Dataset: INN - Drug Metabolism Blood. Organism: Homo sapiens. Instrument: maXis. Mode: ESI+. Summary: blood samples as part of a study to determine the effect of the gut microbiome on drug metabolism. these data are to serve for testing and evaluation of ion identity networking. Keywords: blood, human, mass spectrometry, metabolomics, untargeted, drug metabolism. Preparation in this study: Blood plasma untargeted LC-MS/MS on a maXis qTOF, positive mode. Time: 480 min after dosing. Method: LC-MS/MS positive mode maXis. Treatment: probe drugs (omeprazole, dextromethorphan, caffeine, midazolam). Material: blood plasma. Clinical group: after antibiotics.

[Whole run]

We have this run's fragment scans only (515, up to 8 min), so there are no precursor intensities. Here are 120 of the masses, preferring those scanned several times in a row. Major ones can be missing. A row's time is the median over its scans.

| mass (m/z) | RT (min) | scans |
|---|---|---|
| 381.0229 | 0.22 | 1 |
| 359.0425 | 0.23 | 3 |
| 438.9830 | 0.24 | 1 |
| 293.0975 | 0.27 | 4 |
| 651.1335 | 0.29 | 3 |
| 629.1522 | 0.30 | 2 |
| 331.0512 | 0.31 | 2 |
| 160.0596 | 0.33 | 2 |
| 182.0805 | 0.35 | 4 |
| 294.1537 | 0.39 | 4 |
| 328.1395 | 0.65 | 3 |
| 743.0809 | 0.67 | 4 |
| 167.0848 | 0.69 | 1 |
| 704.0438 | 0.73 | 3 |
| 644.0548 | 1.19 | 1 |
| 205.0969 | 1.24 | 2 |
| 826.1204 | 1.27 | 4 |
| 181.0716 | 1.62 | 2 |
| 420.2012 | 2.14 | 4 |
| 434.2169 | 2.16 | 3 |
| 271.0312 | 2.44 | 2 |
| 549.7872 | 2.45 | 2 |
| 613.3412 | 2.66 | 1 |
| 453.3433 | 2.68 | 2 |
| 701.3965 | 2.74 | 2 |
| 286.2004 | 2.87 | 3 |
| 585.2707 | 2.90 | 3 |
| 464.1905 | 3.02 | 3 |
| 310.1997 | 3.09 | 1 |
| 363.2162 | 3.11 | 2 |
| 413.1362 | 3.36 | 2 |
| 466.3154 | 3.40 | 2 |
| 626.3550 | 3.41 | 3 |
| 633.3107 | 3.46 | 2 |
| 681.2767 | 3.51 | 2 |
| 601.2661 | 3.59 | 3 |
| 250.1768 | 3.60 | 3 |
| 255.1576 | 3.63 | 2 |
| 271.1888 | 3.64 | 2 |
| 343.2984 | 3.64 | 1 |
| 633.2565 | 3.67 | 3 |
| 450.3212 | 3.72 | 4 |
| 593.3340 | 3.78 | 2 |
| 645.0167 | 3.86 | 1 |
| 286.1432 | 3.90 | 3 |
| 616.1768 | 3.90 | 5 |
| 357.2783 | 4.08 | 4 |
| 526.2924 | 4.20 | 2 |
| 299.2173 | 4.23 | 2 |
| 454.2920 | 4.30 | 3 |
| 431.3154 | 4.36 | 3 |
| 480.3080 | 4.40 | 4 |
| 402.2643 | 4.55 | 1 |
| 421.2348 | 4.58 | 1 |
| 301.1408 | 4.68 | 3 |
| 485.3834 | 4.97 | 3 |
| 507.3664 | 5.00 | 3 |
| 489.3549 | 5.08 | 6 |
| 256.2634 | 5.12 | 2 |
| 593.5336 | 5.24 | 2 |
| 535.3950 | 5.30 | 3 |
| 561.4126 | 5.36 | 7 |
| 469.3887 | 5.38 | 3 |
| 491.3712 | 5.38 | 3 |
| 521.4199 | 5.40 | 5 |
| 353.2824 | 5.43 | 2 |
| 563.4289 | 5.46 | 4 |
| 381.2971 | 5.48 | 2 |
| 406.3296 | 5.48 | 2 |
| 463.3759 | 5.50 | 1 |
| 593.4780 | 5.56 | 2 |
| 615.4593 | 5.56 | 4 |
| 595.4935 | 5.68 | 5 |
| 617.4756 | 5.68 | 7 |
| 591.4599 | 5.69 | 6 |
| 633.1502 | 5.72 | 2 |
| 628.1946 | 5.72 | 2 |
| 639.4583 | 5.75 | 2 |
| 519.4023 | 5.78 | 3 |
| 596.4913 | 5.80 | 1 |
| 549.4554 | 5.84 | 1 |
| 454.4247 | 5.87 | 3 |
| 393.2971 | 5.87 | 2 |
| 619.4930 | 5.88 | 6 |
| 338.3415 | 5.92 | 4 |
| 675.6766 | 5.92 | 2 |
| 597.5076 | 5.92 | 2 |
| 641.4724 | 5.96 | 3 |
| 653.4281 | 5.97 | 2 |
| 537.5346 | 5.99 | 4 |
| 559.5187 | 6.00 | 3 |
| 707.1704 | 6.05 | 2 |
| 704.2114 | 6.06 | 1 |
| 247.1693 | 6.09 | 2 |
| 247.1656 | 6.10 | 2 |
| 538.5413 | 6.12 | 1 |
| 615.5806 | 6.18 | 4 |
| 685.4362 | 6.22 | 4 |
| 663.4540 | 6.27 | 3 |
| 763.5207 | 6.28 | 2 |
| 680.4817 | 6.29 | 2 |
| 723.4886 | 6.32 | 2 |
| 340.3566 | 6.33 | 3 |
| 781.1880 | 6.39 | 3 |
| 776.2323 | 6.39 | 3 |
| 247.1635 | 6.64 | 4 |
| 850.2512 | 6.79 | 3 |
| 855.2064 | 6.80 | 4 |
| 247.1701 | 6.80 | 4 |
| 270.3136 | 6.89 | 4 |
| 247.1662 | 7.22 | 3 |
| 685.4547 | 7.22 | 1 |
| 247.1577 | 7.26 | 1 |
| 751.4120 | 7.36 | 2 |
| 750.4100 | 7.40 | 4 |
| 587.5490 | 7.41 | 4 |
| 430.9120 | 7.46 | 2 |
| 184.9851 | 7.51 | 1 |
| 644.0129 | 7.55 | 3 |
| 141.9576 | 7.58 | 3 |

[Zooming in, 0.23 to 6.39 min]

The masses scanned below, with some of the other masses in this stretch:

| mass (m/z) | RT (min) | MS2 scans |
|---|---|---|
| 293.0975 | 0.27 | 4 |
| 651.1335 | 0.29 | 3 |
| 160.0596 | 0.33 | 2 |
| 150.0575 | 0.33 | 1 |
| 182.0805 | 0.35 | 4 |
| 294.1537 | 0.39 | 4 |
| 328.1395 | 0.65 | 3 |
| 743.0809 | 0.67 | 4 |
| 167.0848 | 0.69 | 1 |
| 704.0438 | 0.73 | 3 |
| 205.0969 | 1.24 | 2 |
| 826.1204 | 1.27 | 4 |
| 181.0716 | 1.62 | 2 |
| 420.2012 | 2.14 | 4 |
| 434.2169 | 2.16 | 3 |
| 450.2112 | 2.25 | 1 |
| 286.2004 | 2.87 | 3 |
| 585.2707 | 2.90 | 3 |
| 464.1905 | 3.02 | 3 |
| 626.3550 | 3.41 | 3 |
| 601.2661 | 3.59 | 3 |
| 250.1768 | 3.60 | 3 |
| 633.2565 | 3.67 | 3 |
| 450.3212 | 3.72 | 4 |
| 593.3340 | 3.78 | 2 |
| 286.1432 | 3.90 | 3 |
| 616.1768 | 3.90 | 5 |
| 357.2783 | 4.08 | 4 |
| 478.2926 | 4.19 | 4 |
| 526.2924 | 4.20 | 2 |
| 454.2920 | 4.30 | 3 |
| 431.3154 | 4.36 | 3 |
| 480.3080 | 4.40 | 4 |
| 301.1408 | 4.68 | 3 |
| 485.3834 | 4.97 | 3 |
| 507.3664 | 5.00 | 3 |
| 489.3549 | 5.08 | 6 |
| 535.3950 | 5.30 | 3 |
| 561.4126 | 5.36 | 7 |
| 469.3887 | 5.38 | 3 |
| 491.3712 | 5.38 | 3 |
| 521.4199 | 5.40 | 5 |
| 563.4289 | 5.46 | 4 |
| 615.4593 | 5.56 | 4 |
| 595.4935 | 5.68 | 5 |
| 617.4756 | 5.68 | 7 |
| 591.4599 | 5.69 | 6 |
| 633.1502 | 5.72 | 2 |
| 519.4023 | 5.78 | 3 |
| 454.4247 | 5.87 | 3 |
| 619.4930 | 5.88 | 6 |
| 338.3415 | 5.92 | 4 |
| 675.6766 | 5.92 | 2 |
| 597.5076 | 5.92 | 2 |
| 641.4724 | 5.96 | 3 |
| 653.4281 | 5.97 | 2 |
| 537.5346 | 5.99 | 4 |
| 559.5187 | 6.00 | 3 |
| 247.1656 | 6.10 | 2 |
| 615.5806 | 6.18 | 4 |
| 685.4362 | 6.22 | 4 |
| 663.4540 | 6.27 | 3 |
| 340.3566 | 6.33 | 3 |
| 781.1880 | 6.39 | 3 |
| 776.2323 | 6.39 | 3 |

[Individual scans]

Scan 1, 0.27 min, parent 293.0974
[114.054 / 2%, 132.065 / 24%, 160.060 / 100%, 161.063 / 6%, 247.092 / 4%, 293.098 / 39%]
C10H16N2O8, seen as [M+H]+; assigned to EDTA, O=C(O)CN(CCN(CC(=O)O)CC(=O)O)CC(=O)O. Class: Carboxylic acids and derivatives.
Chance of each structure for C10H16N2O8 [M+H]+: EDTA, O=C(O)CN(CCN(CC(=O)O)CC(=O)O)CC(=O)O 0.94; other 0.06
Annotated peaks: m/z 132.065 C5H10NO3+; m/z 160.060 C6H10NO4+ (*CCN(CC(=O)O)CC(=O)O); m/z 247.092 C9H15N2O6+ (CH2O2 lost); m/z 293.098 precursor

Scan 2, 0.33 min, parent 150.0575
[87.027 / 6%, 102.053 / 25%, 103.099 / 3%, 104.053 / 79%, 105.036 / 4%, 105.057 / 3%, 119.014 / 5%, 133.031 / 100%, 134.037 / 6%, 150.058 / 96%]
C5H11NO2S, seen as [M+H]+; assigned to Methionine, CSCCC(N)C(=O)O. Class: Carboxylic acids and derivatives.
Chance of each structure for C5H11NO2S [M+H]+: Methionine, CSCCC(N)C(=O)O 0.91; other 0.09
Annotated peaks: m/z 87.027 C4H7S+ (CH5NO2 lost); m/z 102.053 C4H8NO2+ (CH4S lost); m/z 104.053 C4H10NS+ (CH2O2 lost); m/z 119.014 C4H7O2S+ (CH5N lost); m/z 133.031 C5H9O2S+ (NH3 lost); m/z 150.058 precursor

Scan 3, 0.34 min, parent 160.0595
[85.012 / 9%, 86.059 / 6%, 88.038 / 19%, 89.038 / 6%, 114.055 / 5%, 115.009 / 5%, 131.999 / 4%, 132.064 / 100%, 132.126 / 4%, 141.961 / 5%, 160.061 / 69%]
Composition C6H10NO4+; not identified further. This scan alone may not settle the call.
Chance of each structure: 2-(2-oxomorpholin-4-yl)acetic acid, O=C(O)CN1CCOC(=O)C1 as [M+H]+ 0.09; N-(2-hydroxyethyl)iminodiacetic acid, O=C(O)CN(CCO)CC(=O)O as [M+H-H2O]+ 0.06; other 0.85
Annotated peaks: m/z 86.059 C4H8NO+ (C2H2O3 lost); m/z 88.038 C3H6NO2+ (C3H4O2 lost); m/z 114.055 C5H8NO2+ (CH2O2 lost); m/z 132.064 C5H10NO3+ (CO lost); m/z 160.061 precursor

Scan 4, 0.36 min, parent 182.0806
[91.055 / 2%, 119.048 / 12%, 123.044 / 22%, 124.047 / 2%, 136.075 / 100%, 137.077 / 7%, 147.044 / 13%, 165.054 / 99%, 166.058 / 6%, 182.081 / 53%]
Neutral formula C9H11NO3 ([M+H]+); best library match Tyrosine, SMILES NC(Cc1ccc(O)cc1)C(=O)O. Belongs to Organic acids and derivatives / Carboxylic acids and derivatives.
Annotated peaks: m/z 119.048 C8H7O+ (CH5NO2 lost); m/z 123.044 C7H7O2+ (C2H5NO lost); m/z 136.075 C8H10NO+ (CH2O2 lost); m/z 147.044 C9H7O2+ (H2O + NH3 lost); m/z 165.054 C9H9O3+ (NH3 lost); m/z 182.081 precursor

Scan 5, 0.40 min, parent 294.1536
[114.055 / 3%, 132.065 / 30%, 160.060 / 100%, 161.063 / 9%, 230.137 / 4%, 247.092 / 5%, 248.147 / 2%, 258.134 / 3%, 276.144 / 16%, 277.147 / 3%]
Ion C12H24NO7+, likely [M+H]+ of C12H23NO7; structure open. Class: Carboxylic acids and derivatives.
Annotated peaks: m/z 132.065 C5H10NO3+; m/z 160.060 C6H10NO4+; m/z 230.137 C11H20NO4+ (CH2O2 + H2O lost); m/z 276.144 C12H22NO6+ (H2O lost)

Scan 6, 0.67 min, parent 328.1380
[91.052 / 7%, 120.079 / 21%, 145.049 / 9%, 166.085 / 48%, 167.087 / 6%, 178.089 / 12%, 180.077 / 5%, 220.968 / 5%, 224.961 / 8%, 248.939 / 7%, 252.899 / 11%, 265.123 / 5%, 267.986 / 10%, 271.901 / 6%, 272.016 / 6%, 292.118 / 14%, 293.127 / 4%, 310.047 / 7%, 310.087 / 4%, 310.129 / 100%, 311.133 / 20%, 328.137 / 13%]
Ion C15H22NO7+, likely [M+H]+ of C15H21NO7; structure open. This scan alone may not settle the call.
Annotated peaks: m/z 145.049 C6H9O4+; m/z 166.085 C9H12NO2+; m/z 292.118 C15H18NO5+ (2 H2O lost); m/z 310.129 C15H20NO6+ (H2O lost); m/z 328.137 precursor

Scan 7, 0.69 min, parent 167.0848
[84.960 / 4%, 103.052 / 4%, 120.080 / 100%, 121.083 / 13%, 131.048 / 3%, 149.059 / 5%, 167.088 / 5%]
Candidate ion formulas, none certain: C6H16O3P+, score 0.11.

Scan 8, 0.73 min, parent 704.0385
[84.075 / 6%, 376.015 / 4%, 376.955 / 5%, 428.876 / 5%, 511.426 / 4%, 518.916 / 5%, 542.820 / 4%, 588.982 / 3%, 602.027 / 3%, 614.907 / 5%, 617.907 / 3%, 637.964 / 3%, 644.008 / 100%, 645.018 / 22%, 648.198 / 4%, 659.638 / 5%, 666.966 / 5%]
Candidate ion formulas, none certain: C28H18NO21+, score 0.12.

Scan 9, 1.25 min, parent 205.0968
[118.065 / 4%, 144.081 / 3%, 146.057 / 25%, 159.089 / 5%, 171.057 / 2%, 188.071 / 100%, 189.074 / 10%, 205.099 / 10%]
Putatively Tryptophan (C11H12N2O2, [M+H]+): NC(Cc1c[nH]c2ccccc12)C(=O)O The spectrum does not separate it from O=C(O)CNCc1c[nH]c2ccccc12. (Indoles and derivatives).
Annotated peaks: m/z 118.065 C8H8N+ (C3H5NO2 lost); m/z 144.081 C10H10N+ (CH3NO2 lost); m/z 188.071 C11H10NO2+ (NH3 lost); m/z 205.099 precursor

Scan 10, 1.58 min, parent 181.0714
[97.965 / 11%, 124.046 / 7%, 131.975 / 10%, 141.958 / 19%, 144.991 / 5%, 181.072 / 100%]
Composition C7H9N4O2+; not identified further. This scan alone may not settle the call.

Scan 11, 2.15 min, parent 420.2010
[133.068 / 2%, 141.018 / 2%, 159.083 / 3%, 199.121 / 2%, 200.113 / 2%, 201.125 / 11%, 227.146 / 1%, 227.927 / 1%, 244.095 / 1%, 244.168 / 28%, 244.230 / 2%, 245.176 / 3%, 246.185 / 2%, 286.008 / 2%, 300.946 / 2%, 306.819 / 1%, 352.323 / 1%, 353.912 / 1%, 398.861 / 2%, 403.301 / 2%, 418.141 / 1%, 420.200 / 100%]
Ion C22H30NO7+, likely [M+H]+ of C22H29NO7; structure open.
Chance of each structure for C22H29NO7 [M+H]+: O=C(O)C1OC(Oc2ccc3c(c2)C24CCCCC2C(C3)NCC4)C(O)C(O)C1O 0.51; O=C(O)C1OC(Oc2ccc3c(c2)C24CCNC(CC2)CC4CC3)C(O)C(O)C1O 0.06; other 0.43
Annotated peaks: m/z 141.018 C6H5O4+; m/z 201.125 C14H17O+; m/z 227.146 C16H19O+; m/z 244.168 C16H22NO+; m/z 245.176 C13H25O4+; m/z 246.185 C16H24NO+; m/z 420.200 precursor

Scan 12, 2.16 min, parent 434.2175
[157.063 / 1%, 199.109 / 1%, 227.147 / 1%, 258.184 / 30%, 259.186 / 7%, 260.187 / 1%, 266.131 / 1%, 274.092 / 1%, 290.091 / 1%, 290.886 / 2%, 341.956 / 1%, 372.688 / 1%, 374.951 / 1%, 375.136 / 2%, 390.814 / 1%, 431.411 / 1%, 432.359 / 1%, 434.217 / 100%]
[M+H]+ of C23H31NO7; a weak lead is dextrorphan O-glucuronide, CN1CCC23CCCCC2C1Cc1ccc(OC2OC(C(=O)O)C(O)C(O)C2O)cc13 or something close to it. Class: Morphinans. This scan alone may not settle the call.
Annotated peaks: m/z 258.184 C17H24NO+; m/z 434.217 precursor

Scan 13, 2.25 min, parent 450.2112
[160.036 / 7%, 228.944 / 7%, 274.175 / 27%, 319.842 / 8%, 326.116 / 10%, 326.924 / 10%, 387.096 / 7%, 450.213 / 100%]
Best ion formula, uncertain: C23H32NO8+. This scan alone may not settle the call.

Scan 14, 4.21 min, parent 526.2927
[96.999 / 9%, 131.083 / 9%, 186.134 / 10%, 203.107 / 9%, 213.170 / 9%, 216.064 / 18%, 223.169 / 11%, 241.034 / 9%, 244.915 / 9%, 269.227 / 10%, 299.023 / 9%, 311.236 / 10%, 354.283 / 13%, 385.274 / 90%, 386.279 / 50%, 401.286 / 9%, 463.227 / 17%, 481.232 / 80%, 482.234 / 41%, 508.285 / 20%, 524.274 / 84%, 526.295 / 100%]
[M+H]+ of LPE 22:6, C27H44NO7P (rule-based lipid annotation).
Annotated peaks: m/z 203.107 C13H15O2+; m/z 223.169 C14H23O2+; m/z 269.227 C20H29+; m/z 385.274 C25H37O3+; m/z 386.279 C21H41NO3P+; m/z 463.227 C25H36O6P+; m/z 481.232 C25H38O7P+ (C2H7N lost); m/z 482.234 C24H37NO7P+ (C3H8 lost); m/z 508.285 C27H43NO6P+ (H2O lost); m/z 526.295 precursor

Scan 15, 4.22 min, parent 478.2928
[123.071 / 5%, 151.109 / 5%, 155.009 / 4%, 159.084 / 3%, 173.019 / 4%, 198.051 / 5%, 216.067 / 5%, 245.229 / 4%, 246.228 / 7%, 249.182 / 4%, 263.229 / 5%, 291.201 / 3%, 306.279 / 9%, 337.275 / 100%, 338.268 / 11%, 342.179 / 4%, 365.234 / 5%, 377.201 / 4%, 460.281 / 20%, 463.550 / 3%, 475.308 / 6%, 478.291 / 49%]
Lipid: LPE 18:2 (C23H44NO7P, [M+H]+). Double-bond position and branching are not determined.
Annotated peaks: m/z 198.051 C5H13NO5P+; m/z 216.067 C12H10NO3+; m/z 306.279 C20H36NO+; m/z 337.275 C21H37O3+; m/z 338.268 C20H36NO3+; m/z 460.281 C23H43NO6P+ (H2O lost); m/z 478.291 precursor

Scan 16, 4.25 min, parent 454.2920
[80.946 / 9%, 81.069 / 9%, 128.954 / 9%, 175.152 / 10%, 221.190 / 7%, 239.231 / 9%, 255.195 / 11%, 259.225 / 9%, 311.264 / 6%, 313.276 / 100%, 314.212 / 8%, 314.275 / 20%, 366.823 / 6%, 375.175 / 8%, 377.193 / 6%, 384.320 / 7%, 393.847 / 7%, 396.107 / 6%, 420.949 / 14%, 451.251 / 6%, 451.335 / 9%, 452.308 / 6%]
Fragments are those of a lysophosphatidylethanolamine. Mass fits LPE 16:0, C21H44NO7P, as [M+H]+.
Annotated peaks: m/z 81.069 C6H9+; m/z 221.190 C15H25O+; m/z 255.195 C15H27O3+; m/z 259.225 C15H31O3+; m/z 313.276 C19H37O3+; m/z 314.212 C13H33NO5P+

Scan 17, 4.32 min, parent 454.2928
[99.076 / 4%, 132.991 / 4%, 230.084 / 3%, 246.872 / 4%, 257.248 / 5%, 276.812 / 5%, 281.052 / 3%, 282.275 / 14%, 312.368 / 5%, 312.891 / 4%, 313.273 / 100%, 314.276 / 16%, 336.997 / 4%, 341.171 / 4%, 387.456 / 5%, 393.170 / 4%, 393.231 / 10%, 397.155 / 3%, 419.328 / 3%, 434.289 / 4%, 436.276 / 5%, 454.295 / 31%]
lysophosphatidylethanolamine; LPE 16:0; C21H44NO7P; [M+H]+.
Annotated peaks: m/z 257.248 C16H33O2+; m/z 313.273 C19H37O3+; m/z 454.295 precursor

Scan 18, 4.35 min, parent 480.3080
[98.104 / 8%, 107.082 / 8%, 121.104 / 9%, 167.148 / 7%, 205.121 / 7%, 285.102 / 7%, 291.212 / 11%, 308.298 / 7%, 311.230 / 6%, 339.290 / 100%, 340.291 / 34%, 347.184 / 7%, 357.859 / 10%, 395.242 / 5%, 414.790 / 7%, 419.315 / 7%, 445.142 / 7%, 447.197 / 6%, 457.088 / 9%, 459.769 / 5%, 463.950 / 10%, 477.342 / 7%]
Fragments are those of a lysophosphatidylethanolamine. Mass fits LPE 18:1, C23H46NO7P, as [M+H]+.
Annotated peaks: m/z 205.121 C13H17O2+; m/z 308.298 C20H38NO+; m/z 339.290 C21H39O3+

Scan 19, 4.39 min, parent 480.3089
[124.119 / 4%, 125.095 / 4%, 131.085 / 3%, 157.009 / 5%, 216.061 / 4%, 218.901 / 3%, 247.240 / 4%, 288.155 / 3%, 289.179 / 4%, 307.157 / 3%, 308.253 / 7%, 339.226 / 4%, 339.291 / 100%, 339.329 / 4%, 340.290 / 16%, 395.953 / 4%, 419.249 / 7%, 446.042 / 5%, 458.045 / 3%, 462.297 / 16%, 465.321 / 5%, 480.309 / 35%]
LPE 18:1, C23H46NO7P, [M+H]+; lysophosphatidylethanolamine by its class-specific fragments.
Annotated peaks: m/z 125.095 C8H13O+; m/z 216.061 C5H15NO6P+; m/z 339.291 C21H39O3+; m/z 462.297 C23H45NO6P+ (H2O lost)

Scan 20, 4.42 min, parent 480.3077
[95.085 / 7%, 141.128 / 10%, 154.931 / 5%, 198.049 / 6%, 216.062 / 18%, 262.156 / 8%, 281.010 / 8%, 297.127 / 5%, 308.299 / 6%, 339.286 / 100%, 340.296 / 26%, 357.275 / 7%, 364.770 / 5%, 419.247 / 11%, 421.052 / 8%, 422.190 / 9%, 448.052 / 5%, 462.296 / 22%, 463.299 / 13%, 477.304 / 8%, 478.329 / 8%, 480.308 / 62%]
lysophosphatidylethanolamine; LPE 18:1; C23H46NO7P; [M+H]+.
Annotated peaks: m/z 95.085 C7H11+; m/z 141.128 C9H17O+; m/z 216.062 C5H15NO6P+; m/z 339.286 C21H39O3+; m/z 462.296 C23H45NO6P+ (H2O lost); m/z 480.308 precursor

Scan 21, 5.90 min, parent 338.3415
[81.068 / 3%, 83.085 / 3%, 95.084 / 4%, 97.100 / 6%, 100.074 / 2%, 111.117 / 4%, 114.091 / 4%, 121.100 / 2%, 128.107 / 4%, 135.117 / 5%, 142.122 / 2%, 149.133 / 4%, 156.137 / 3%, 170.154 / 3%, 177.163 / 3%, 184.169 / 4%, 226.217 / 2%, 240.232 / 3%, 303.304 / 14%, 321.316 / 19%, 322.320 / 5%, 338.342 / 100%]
[M+H]+ of FA 22:1 amide, C22H43NO; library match, given at the level the spectrum supports. The chain is known only by its carbons and double bonds. Class: fatty acid amide.
Annotated peaks: m/z 83.085 C6H11+; m/z 95.084 C7H11+; m/z 97.100 C7H13+; m/z 100.074 C5H10NO+; m/z 111.117 C8H15+; m/z 114.091 C6H12NO+; m/z 121.100 C9H13+; m/z 128.107 C7H14NO+; m/z 135.117 C10H15+; m/z 142.122 C8H16NO+; m/z 149.133 C11H17+; m/z 156.137 C9H18NO+; m/z 170.154 C10H20NO+; m/z 177.163 C13H21+; m/z 184.169 C11H22NO+; m/z 226.217 C14H28NO+; m/z 240.232 C15H30NO+ (C7H14 lost); m/z 303.304 C22H39+ (H2O + NH3 lost); m/z 321.316 C22H41O+ (NH3 lost); m/z 338.342 precursor

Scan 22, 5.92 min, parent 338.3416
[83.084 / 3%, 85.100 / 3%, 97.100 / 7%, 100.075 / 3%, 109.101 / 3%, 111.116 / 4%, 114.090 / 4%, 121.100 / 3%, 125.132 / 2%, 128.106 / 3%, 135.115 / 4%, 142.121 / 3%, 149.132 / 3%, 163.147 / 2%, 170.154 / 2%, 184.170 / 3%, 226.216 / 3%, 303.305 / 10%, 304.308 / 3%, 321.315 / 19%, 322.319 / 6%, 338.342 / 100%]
Lipid FA 22:1 amide (C22H43NO, [M+H]+), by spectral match. Compound class: fatty acid amide.
Annotated peaks: m/z 83.084 C6H11+; m/z 85.100 C6H13+; m/z 97.100 C7H13+; m/z 100.075 C5H10NO+; m/z 109.101 C8H13+; m/z 111.116 C8H15+; m/z 114.090 C6H12NO+; m/z 121.100 C9H13+; m/z 125.132 C9H17+; m/z 128.106 C7H14NO+; m/z 135.115 C10H15+; m/z 142.121 C8H16NO+; m/z 149.132 C11H17+; m/z 163.147 C12H19+; m/z 170.154 C10H20NO+; m/z 184.170 C11H22NO+; m/z 226.216 C14H28NO+; m/z 303.305 C22H39+ (H2O + NH3 lost); m/z 321.315 C22H41O+ (NH3 lost); m/z 338.342 precursor

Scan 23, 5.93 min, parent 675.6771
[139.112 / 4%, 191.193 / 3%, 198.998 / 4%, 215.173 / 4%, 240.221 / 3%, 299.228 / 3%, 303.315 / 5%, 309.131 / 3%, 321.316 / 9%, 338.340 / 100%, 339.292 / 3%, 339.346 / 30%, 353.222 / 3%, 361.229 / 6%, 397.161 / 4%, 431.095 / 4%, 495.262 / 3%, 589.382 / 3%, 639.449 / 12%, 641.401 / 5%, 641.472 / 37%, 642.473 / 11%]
Comes out with scan 21, and together they fit one molecule, C22H43NO, as [M+H]+ there and [2M+H]+ here. That would make the ion C44H87N2O2+.
Annotated peaks: m/z 139.112 C9H15O+; m/z 321.316 C22H41O+; m/z 338.340 C22H44NO+

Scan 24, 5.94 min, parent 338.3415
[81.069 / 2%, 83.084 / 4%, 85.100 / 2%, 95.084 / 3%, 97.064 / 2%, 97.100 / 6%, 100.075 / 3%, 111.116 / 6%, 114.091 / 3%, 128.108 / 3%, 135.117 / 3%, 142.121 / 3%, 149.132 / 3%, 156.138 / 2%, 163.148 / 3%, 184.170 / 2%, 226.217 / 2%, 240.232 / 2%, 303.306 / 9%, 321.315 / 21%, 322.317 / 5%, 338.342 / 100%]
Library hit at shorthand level: FA 22:1 amide | C22H43NO | [M+H]+. Class: fatty acid amide.
Annotated peaks: m/z 81.069 C6H9+; m/z 83.084 C6H11+; m/z 85.100 C6H13+; m/z 95.084 C7H11+; m/z 97.064 C6H9O+; m/z 97.100 C7H13+; m/z 100.075 C5H10NO+; m/z 111.116 C8H15+; m/z 114.091 C6H12NO+; m/z 128.108 C7H14NO+; m/z 135.117 C10H15+; m/z 142.121 C8H16NO+; m/z 149.132 C11H17+; m/z 156.138 C9H18NO+; m/z 163.148 C12H19+; m/z 184.170 C11H22NO+; m/z 226.217 C14H28NO+; m/z 240.232 C15H30NO+ (C7H14 lost); m/z 303.306 C22H39+ (H2O + NH3 lost); m/z 321.315 C22H41O+ (NH3 lost); m/z 338.342 precursor

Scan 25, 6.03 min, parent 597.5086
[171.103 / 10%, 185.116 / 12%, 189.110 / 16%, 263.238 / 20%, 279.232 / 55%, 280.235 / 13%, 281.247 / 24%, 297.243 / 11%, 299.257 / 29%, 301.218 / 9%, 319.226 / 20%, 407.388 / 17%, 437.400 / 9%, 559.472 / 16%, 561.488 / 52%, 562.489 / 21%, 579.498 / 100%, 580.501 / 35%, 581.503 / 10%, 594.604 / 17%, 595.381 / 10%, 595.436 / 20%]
Ion C36H69O6+, likely [M+H]+ of C36H68O6; structure open.
Annotated peaks: m/z 171.103 C9H15O3+; m/z 185.116 C10H17O3+; m/z 189.110 C9H17O4+; m/z 263.238 C18H31O+; m/z 279.232 C18H31O2+; m/z 281.247 C18H33O2+; m/z 297.243 C18H33O3+; m/z 299.257 C18H35O3+; m/z 301.218 C20H29O2+; m/z 319.226 C20H31O3+; m/z 407.388 C27H51O2+; m/z 437.400 C28H53O3+; m/z 561.488 C36H65O4+ (2 H2O lost); m/z 579.498 C36H67O5+ (H2O lost)

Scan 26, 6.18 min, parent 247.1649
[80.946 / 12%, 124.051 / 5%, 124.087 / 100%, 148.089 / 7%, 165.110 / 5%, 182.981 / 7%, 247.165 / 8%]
Composition C12H19N6+; not identified further.
Annotated peaks: m/z 124.087 C6H10N3+; m/z 148.089 C8H10N3+ (C4H9N3 lost); m/z 247.165 precursor

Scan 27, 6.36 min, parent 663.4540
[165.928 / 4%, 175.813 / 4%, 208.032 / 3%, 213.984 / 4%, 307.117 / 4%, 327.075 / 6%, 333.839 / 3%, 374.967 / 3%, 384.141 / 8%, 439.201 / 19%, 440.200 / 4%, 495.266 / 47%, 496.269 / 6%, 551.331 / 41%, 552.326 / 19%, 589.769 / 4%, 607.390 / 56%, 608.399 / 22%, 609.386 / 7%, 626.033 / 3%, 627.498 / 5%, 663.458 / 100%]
Formula C42H63O4P, ion [M+H]+. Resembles Tris(2,4-di-tert-butylphenyl)phosphate (C(C)(C)(C)c1cc(C(C)(C)C)ccc1OP(=O)(Oc1ccc(C(C)(C)C)cc1C(C)(C)C)Oc1ccc(C(C)(C)C)cc1C(C)(C)C) but not peak for peak; possibly an isomer. Belongs to Organic acids and derivatives / Organic phosphoric acids and derivatives.
Annotated peaks: m/z 327.075 C18H16O4P+; m/z 439.201 C26H32O4P+; m/z 495.266 C30H40O4P+; m/z 551.331 C34H48O4P+; m/z 607.390 C38H56O4P+ (C4H8 lost); m/z 663.458 precursor

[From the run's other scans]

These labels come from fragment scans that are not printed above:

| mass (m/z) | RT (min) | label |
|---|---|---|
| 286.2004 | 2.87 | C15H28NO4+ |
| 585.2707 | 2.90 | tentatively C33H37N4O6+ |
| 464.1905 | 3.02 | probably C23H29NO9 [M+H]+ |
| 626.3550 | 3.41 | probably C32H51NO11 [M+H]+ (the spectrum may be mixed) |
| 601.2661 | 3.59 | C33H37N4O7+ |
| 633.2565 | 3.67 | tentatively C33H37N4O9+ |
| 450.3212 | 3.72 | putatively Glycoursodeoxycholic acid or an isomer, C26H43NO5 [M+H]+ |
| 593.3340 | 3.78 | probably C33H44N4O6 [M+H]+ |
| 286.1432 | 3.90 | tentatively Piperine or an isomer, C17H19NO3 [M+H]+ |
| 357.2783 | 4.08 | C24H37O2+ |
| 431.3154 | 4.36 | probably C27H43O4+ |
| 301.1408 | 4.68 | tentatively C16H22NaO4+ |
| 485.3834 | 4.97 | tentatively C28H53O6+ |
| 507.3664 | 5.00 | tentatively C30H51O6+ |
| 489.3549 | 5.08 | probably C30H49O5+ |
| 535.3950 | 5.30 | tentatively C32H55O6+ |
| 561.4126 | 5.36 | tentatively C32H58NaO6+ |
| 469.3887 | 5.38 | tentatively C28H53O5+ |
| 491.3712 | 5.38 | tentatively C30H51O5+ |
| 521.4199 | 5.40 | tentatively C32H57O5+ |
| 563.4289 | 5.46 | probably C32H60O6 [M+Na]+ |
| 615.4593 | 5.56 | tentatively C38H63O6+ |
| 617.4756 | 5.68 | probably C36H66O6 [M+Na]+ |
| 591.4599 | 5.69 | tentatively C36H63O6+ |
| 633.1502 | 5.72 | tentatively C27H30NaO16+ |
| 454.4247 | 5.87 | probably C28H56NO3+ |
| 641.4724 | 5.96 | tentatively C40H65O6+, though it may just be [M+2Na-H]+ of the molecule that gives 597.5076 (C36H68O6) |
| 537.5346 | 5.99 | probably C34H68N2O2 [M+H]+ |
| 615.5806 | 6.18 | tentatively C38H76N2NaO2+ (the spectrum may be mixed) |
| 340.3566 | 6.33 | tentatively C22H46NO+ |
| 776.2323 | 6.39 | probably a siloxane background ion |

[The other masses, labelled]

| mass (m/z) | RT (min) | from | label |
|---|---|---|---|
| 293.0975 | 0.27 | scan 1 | EDTA, C10H16N2O8 [M+H]+, usually a lab contaminant |
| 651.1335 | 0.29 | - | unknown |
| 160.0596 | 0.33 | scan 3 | probably C6H10NO4+ |
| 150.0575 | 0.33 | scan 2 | Methionine, C5H11NO2S [M+H]+ |
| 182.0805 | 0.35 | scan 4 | putatively Tyrosine, C9H11NO3 [M+H]+ |
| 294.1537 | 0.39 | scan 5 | probably C12H23NO7 [M+H]+ |
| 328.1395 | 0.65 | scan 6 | probably C15H21NO7 [M+H]+ |
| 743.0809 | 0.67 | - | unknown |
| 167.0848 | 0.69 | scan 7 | unknown |
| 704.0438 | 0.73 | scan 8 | unknown |
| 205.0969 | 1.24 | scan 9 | putatively Tryptophan or an isomer, C11H12N2O2 [M+H]+ |
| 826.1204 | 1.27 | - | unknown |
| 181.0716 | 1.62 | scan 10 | probably C7H9N4O2+ |
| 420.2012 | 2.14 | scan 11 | probably C22H29NO7 [M+H]+ |
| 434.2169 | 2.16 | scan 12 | tentatively dextrorphan O-glucuronide or an isomer, C23H31NO7 [M+H]+ |
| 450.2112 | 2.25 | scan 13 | tentatively C23H32NO8+ |
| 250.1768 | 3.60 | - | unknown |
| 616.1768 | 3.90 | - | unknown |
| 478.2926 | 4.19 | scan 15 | LPE 18:2, C23H44NO7P [M+H]+ |
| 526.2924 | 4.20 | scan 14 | LPE 22:6, C27H44NO7P [M+H]+ |
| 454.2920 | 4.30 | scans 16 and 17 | LPE 16:0, C21H44NO7P [M+H]+ |
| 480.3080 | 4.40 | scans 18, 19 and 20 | LPE 18:1, C23H46NO7P [M+H]+ |
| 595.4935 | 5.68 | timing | probably [M+H]+ of the molecule that gives 617.4756 (C36H66O6) |
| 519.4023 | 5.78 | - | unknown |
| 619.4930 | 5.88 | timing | probably [M+Na]+ of the molecule that gives 597.5076 (C36H68O6) |
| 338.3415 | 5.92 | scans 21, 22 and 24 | putatively FA 22:1 amide, C22H43NO [M+H]+, usually a lab contaminant |
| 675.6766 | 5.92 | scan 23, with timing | probably [2M+H]+ of the molecule that gives 338.3415 (putatively FA 22:1 amide), usually a lab contaminant |
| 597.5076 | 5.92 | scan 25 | probably C36H68O6 [M+H]+ |
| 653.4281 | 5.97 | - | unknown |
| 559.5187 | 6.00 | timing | probably [M+Na]+ of the molecule that gives 537.5346 (C34H68N2O2) |
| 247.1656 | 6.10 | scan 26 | C12H19N6+ |
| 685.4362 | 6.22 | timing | probably [M+Na]+ of the molecule that gives 663.4540 (tentatively Tris(2,4-di-tert-butylphenyl)phosphate or an isomer), usually a lab contaminant |
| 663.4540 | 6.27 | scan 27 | tentatively Tris(2,4-di-tert-butylphenyl)phosphate or an isomer, C42H63O4P [M+H]+, usually a lab contaminant |
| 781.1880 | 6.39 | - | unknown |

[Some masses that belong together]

- At 5.68 min, 2 masses probably come from one molecule, C36H66O6: 617.4756 [M+Na]+ and 595.4935 [M+H]+.
- At 5.92 min, 2 masses probably come from one molecule, putatively FA 22:1 amide (C22H43NO), usually a lab contaminant: 338.3415 [M+H]+ and 675.6766 [2M+H]+.
- At 5.92 min, 2 masses probably come from one molecule, C36H68O6: 597.5076 [M+H]+ and 619.4930 [M+Na]+.
- At 5.99 min, 2 masses probably come from one molecule, C34H68N2O2: 537.5346 [M+H]+ and 559.5187 [M+Na]+.
- At 6.27 min, 2 masses probably come from one molecule, tentatively Tris(2,4-di-tert-butylphenyl)phosphate or an isomer (C42H63O4P), usually a lab contaminant: 663.4540 [M+H]+ and 685.4362 [M+Na]+.